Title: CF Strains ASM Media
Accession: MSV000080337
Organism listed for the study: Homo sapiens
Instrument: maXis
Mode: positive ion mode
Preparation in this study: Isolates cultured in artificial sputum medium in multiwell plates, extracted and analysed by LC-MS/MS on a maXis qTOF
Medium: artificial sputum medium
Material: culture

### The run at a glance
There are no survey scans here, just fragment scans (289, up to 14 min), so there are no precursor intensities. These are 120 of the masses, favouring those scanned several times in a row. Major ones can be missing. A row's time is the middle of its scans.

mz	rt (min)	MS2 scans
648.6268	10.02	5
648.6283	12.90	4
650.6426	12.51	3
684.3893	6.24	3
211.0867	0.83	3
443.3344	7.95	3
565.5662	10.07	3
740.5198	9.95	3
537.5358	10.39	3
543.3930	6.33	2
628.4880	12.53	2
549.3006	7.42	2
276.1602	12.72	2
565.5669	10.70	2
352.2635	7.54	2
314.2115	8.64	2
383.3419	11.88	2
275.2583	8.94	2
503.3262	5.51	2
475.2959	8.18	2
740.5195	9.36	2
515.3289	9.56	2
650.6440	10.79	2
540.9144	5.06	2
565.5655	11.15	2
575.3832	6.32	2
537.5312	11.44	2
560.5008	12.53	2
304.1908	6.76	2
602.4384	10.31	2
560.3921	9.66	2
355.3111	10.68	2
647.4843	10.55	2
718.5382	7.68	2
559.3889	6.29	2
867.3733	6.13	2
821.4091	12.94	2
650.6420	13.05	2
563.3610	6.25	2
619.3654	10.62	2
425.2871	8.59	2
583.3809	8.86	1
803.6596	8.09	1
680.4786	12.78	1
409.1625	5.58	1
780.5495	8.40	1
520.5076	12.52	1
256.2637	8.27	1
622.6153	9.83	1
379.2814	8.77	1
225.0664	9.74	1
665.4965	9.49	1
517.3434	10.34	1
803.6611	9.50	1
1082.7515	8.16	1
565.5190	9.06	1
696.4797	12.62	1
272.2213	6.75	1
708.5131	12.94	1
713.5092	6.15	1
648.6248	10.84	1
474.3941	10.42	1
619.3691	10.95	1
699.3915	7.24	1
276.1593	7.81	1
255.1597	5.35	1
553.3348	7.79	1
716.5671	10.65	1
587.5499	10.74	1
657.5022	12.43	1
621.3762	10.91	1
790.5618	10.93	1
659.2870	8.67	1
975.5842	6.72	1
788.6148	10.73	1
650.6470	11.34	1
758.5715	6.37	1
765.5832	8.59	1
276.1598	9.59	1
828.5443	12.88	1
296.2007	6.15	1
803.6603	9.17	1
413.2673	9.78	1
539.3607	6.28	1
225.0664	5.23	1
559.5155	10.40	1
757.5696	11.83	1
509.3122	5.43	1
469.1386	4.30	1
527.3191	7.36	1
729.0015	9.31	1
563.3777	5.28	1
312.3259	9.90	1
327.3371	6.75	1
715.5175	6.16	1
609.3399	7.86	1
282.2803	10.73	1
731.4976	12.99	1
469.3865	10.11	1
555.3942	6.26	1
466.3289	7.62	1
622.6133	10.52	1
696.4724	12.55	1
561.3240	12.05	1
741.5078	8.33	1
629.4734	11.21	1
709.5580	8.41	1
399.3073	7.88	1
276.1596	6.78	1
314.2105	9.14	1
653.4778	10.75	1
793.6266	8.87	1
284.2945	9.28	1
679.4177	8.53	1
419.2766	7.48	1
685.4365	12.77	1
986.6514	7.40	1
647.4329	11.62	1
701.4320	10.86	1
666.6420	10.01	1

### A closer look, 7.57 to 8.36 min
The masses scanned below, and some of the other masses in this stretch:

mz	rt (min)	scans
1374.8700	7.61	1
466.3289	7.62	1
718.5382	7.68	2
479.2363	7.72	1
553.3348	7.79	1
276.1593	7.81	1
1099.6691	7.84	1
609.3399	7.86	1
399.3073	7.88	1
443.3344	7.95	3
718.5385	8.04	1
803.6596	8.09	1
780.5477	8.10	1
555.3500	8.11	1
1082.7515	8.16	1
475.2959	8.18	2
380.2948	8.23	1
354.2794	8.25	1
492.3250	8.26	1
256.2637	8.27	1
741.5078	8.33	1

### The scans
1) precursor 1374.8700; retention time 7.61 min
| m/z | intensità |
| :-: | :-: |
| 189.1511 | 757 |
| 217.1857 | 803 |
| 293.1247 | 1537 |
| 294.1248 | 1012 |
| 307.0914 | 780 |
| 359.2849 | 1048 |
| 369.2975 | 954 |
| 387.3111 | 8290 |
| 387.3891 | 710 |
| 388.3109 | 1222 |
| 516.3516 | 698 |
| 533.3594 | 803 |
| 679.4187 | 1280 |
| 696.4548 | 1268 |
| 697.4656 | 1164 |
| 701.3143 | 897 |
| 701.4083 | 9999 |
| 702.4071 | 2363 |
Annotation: Ion formula C68H128NO26+; adduct and structure open. Another ion of the same compound would help confirm this. Some main peaks are unassigned, so the spectrum may be mixed.

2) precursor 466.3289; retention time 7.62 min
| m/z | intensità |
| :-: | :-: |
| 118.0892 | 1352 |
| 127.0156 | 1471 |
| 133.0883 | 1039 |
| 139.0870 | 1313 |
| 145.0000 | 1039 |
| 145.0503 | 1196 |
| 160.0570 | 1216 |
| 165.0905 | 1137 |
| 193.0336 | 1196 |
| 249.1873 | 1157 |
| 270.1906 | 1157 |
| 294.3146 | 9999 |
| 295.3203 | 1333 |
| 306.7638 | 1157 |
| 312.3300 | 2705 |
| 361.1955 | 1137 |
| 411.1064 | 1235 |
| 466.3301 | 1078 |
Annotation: Peaks explained: 294.3146 C20H40N+, 165.0905 C10H13O2+, 127.0156 C2H8O4P+. Best ion formula, uncertain: C23H49NO6P+. Class: Glycerophospholipids.

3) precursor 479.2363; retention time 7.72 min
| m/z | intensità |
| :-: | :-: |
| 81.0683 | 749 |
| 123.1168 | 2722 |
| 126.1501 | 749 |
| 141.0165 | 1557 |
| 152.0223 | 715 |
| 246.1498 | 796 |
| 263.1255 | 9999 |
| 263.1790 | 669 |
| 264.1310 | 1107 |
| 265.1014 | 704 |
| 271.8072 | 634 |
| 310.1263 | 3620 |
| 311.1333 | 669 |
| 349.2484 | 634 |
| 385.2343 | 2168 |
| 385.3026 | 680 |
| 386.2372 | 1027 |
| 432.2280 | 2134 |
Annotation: Fragment formulas: 246.1498 C15H20NO2+, 141.0165 C4H6NaO4+, 123.1168 C9H15+. C22H36N2NaO8+; most likely C22H36N2O8 as [M+Na]+. No structure assigned.

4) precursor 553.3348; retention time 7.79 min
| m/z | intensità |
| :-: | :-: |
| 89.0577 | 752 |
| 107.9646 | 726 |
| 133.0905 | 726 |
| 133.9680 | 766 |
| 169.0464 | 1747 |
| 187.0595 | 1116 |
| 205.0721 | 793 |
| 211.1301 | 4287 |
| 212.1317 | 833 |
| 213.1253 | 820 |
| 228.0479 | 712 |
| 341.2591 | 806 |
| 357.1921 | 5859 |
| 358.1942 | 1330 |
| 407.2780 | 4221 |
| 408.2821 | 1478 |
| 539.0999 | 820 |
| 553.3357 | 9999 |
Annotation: Neutral losses: C6H10O4 to 407.2780. C28H50NaO9+; most likely C28H50O9 as [M+Na]+. No structure assigned. Class: Fatty Acyls. This scan alone may not settle the call.
Chance of each structure for C28H50O9 [M+Na]+:
  CCCCCCC=CCC(CC(=O)OC(CCCCCCC)CC(=O)O)OC1OC(C)C(O)C(O)C1O: 11%
  CCCCCCCC=CC(CC(=O)O)OC(=O)CC(CCCCCCC)OC1OC(C)C(O)C(O)C1O (in silico): 10%
  not listed: 79%

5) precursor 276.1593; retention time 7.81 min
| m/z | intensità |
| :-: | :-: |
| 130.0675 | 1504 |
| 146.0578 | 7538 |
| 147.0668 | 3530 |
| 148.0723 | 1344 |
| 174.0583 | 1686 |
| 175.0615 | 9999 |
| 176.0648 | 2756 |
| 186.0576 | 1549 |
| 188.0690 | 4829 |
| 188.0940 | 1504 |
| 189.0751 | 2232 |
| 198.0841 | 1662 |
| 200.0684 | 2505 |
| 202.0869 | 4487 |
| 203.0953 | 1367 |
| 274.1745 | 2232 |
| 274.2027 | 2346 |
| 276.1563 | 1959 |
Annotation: C16H22NO3+; most likely C16H21NO3 as [M+H]+. No structure assigned. Some main peaks are unassigned, so the spectrum may be mixed.

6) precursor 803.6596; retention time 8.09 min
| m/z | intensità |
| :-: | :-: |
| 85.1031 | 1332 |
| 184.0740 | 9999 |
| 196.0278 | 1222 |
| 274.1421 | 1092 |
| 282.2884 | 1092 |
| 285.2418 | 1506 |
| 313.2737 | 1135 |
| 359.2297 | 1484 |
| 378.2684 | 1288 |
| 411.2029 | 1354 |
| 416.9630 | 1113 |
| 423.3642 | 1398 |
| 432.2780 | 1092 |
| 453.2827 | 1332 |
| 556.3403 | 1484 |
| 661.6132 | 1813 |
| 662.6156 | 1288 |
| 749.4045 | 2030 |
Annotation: Ion formula C45H92N2O7P+; adduct and structure open. This scan alone may not settle the call.

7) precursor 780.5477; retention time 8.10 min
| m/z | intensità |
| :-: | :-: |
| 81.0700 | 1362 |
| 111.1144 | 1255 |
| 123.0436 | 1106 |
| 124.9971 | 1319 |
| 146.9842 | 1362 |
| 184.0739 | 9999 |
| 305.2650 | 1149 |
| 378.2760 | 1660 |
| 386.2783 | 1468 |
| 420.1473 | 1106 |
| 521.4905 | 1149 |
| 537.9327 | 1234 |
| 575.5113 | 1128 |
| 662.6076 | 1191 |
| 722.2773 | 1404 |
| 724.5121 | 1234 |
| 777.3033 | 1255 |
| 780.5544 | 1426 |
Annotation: Best ion formula, uncertain: C44H79NO8P+. This scan alone may not settle the call.

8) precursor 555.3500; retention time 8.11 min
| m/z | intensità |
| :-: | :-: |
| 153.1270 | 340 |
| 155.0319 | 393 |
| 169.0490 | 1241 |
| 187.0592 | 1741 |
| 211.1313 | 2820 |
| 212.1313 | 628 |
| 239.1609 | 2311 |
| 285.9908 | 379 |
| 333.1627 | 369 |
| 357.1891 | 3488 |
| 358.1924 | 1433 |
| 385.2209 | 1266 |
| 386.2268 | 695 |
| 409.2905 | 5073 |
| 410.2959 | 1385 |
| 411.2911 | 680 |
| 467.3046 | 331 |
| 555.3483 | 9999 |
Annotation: Neutral losses: C6H10O4 to 409.2905. [M+Na]+ of C28H52O9; a weak lead is CCCCCCCCCC(CC(=O)O)OC(=O)CC(CCCCCCC)OC1OC(C)C(O)C(O)C1O or something close to it.
Chance of each structure for C28H52O9 [M+Na]+:
  CCCCCCCCCC(CC(=O)O)OC(=O)CC(CCCCCCC)OC1OC(C)C(O)C(O)C1O: 40%
  CCCCCCCCCC(CC(=O)OC(CCCCCCC)CC(=O)O)OC1OC(C)C(O)C(O)C1O: 15%
  not listed: 45%

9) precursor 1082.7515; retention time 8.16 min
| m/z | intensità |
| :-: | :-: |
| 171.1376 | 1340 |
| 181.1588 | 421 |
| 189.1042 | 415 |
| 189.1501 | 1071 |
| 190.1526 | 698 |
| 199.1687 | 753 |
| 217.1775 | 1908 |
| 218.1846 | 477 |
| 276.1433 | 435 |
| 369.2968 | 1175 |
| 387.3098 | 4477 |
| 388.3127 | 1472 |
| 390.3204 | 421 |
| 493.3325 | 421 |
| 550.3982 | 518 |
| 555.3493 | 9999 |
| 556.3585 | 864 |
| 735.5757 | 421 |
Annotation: Appears at about the same time as scan 8, and the two masses fit one molecule, C28H52O9, as [M+Na]+ there and [2M+NH4]+ here. That would make the ion C56H108NO18+.

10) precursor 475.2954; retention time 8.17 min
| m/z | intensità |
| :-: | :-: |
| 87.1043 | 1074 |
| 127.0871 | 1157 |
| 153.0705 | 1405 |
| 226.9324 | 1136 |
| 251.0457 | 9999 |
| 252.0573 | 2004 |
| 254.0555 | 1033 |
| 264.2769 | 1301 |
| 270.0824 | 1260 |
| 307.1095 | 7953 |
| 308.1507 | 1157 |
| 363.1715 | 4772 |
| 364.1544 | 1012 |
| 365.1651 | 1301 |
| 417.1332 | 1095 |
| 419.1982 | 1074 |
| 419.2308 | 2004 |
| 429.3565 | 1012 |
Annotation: Neutral losses: C4H8 to 419.2308. C28H44O4P+; most likely C28H43O4P as [M+H]+. No structure assigned. This scan alone may not settle the call.
Chance of each structure for C28H43O4P [M+H]+:
  CC(C)(C)CC(C)(C)c1ccc(OP(=O)(O)Oc2ccc(C(C)(C)CC(C)(C)C)cc2)cc1: 15%
  bis(4-tert-butylphenyl) 2-ethylhexyl phosphate, CCCCC(CC)COP(=O)(Oc1ccc(C(C)(C)C)cc1)Oc1ccc(C(C)(C)C)cc1: 5%
  bis(2,4-ditert-butylphenyl) hydrogen phosphate, CC(C)(C)c1ccc(OP(=O)(O)Oc2ccc(C(C)(C)C)cc2C(C)(C)C)c(C(C)(C)C)c1: 4%
  bis(4-octylphenyl) hydrogen phosphate, CCCCCCCCc1ccc(OP(=O)(O)Oc2ccc(CCCCCCCC)cc2)cc1: 3%
  not listed: 73%

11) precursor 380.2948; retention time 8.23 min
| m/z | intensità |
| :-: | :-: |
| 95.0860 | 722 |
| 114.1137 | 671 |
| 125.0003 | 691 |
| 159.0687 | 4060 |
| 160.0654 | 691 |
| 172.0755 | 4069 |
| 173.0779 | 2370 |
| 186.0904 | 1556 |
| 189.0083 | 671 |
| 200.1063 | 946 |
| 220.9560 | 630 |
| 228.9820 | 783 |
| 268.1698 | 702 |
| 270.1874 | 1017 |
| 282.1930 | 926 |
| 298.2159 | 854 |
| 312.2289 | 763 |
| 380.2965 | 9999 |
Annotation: Fragment formulas: 270.1874 C18H24NO+, 200.1063 C13H14NO+, 186.0904 C12H12NO+, 172.0755 C11H10NO+. Best ion formula, uncertain: C26H38NO+.

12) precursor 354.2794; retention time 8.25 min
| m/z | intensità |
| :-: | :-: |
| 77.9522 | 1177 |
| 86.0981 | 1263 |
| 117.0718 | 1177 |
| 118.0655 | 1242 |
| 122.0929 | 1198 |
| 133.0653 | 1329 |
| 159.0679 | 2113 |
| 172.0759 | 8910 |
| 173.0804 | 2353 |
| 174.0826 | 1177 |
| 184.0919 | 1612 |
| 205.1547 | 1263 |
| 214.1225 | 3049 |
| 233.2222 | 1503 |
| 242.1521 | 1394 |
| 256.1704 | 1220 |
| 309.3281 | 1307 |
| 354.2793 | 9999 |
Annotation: Fragment formulas: 256.1704 C17H22NO+, 242.1521 C16H20NO+, 214.1225 C14H16NO+, 172.0759 C11H10NO+, 133.0653 C9H9O+, 118.0655 C8H8N+. C24H36NO+; most likely C24H35NO as [M+H]+. No structure assigned.

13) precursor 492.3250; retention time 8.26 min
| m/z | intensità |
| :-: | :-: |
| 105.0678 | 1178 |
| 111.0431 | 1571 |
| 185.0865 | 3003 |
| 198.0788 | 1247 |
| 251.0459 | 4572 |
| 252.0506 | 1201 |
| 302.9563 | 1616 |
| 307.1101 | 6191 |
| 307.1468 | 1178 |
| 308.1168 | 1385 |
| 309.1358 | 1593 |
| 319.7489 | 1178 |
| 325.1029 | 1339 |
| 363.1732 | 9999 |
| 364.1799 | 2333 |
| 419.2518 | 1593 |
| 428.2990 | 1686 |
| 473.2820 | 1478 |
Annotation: Appears at about the same time as scan 10, and together they fit one molecule, C28H43O4P, as [M+H]+ there and [M+NH4]+ here. From this scan alone: Best ion formula, uncertain: C30H42N3O3+. This scan alone may not settle the call.

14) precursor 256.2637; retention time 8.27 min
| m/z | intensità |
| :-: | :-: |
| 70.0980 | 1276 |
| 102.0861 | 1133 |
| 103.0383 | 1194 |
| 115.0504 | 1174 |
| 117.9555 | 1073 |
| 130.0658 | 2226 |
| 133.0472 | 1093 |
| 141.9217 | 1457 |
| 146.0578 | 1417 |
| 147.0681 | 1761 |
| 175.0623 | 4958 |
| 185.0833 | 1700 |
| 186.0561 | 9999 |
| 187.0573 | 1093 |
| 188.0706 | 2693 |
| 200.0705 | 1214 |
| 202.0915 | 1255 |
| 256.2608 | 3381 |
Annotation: Best ion formula, uncertain: C16H34NO+. Some main peaks are unassigned, so the spectrum may be mixed.

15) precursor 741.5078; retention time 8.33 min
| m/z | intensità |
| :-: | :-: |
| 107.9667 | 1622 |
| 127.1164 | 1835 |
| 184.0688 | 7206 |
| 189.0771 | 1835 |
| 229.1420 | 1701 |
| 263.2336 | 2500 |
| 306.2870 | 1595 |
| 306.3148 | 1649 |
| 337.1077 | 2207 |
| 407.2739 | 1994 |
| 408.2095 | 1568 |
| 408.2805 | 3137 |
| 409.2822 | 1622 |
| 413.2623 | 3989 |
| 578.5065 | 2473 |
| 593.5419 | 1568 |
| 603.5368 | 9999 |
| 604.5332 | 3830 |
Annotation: Best ion formula, uncertain: C43H74KO7+. Another ion of the same compound would help confirm this.

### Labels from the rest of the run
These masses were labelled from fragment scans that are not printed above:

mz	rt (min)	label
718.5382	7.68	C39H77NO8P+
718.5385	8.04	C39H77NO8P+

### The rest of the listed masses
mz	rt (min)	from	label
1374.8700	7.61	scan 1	probably C68H128NO26+ (the spectrum may be mixed)
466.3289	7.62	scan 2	tentatively C23H49NO6P+
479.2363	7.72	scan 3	probably C22H36N2O8 [M+Na]+
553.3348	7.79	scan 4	probably C28H50O9 [M+Na]+
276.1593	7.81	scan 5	probably C16H21NO3 [M+H]+ (the spectrum may be mixed)
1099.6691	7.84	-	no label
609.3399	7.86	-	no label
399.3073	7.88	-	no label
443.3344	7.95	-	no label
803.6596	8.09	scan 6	probably C45H92N2O7P+
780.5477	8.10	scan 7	tentatively C44H79NO8P+
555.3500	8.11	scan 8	tentatively CCCCCCCCCC(CC(=O)O)OC(=O)CC(CCCCCCC)OC1OC(C)C(O)C(O)C1O or an isomer, C28H52O9 [M+Na]+
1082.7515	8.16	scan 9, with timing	probably [2M+NH4]+ of the molecule that gives 555.3500 (C28H52O9)
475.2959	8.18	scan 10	probably C28H43O4P [M+H]+
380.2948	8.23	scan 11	tentatively C26H38NO+
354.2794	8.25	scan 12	probably C24H35NO [M+H]+
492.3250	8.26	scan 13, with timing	tentatively C30H42N3O3+, though it may just be [M+NH4]+ of the molecule that gives 475.2959 (C28H43O4P)
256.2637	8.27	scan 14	tentatively C16H34NO+ (the spectrum may be mixed)
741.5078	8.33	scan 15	tentatively C43H74KO7+

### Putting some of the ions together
- At 8.11 min, 2 masses probably come from one molecule, tentatively CCCCCCCCCC(CC(=O)O)OC(=O)CC(CCCCCCC)OC1OC(C)C(O)C(O)C1O or an isomer (C28H52O9): 555.3500 [M+Na]+ and 1082.7515 [2M+NH4]+.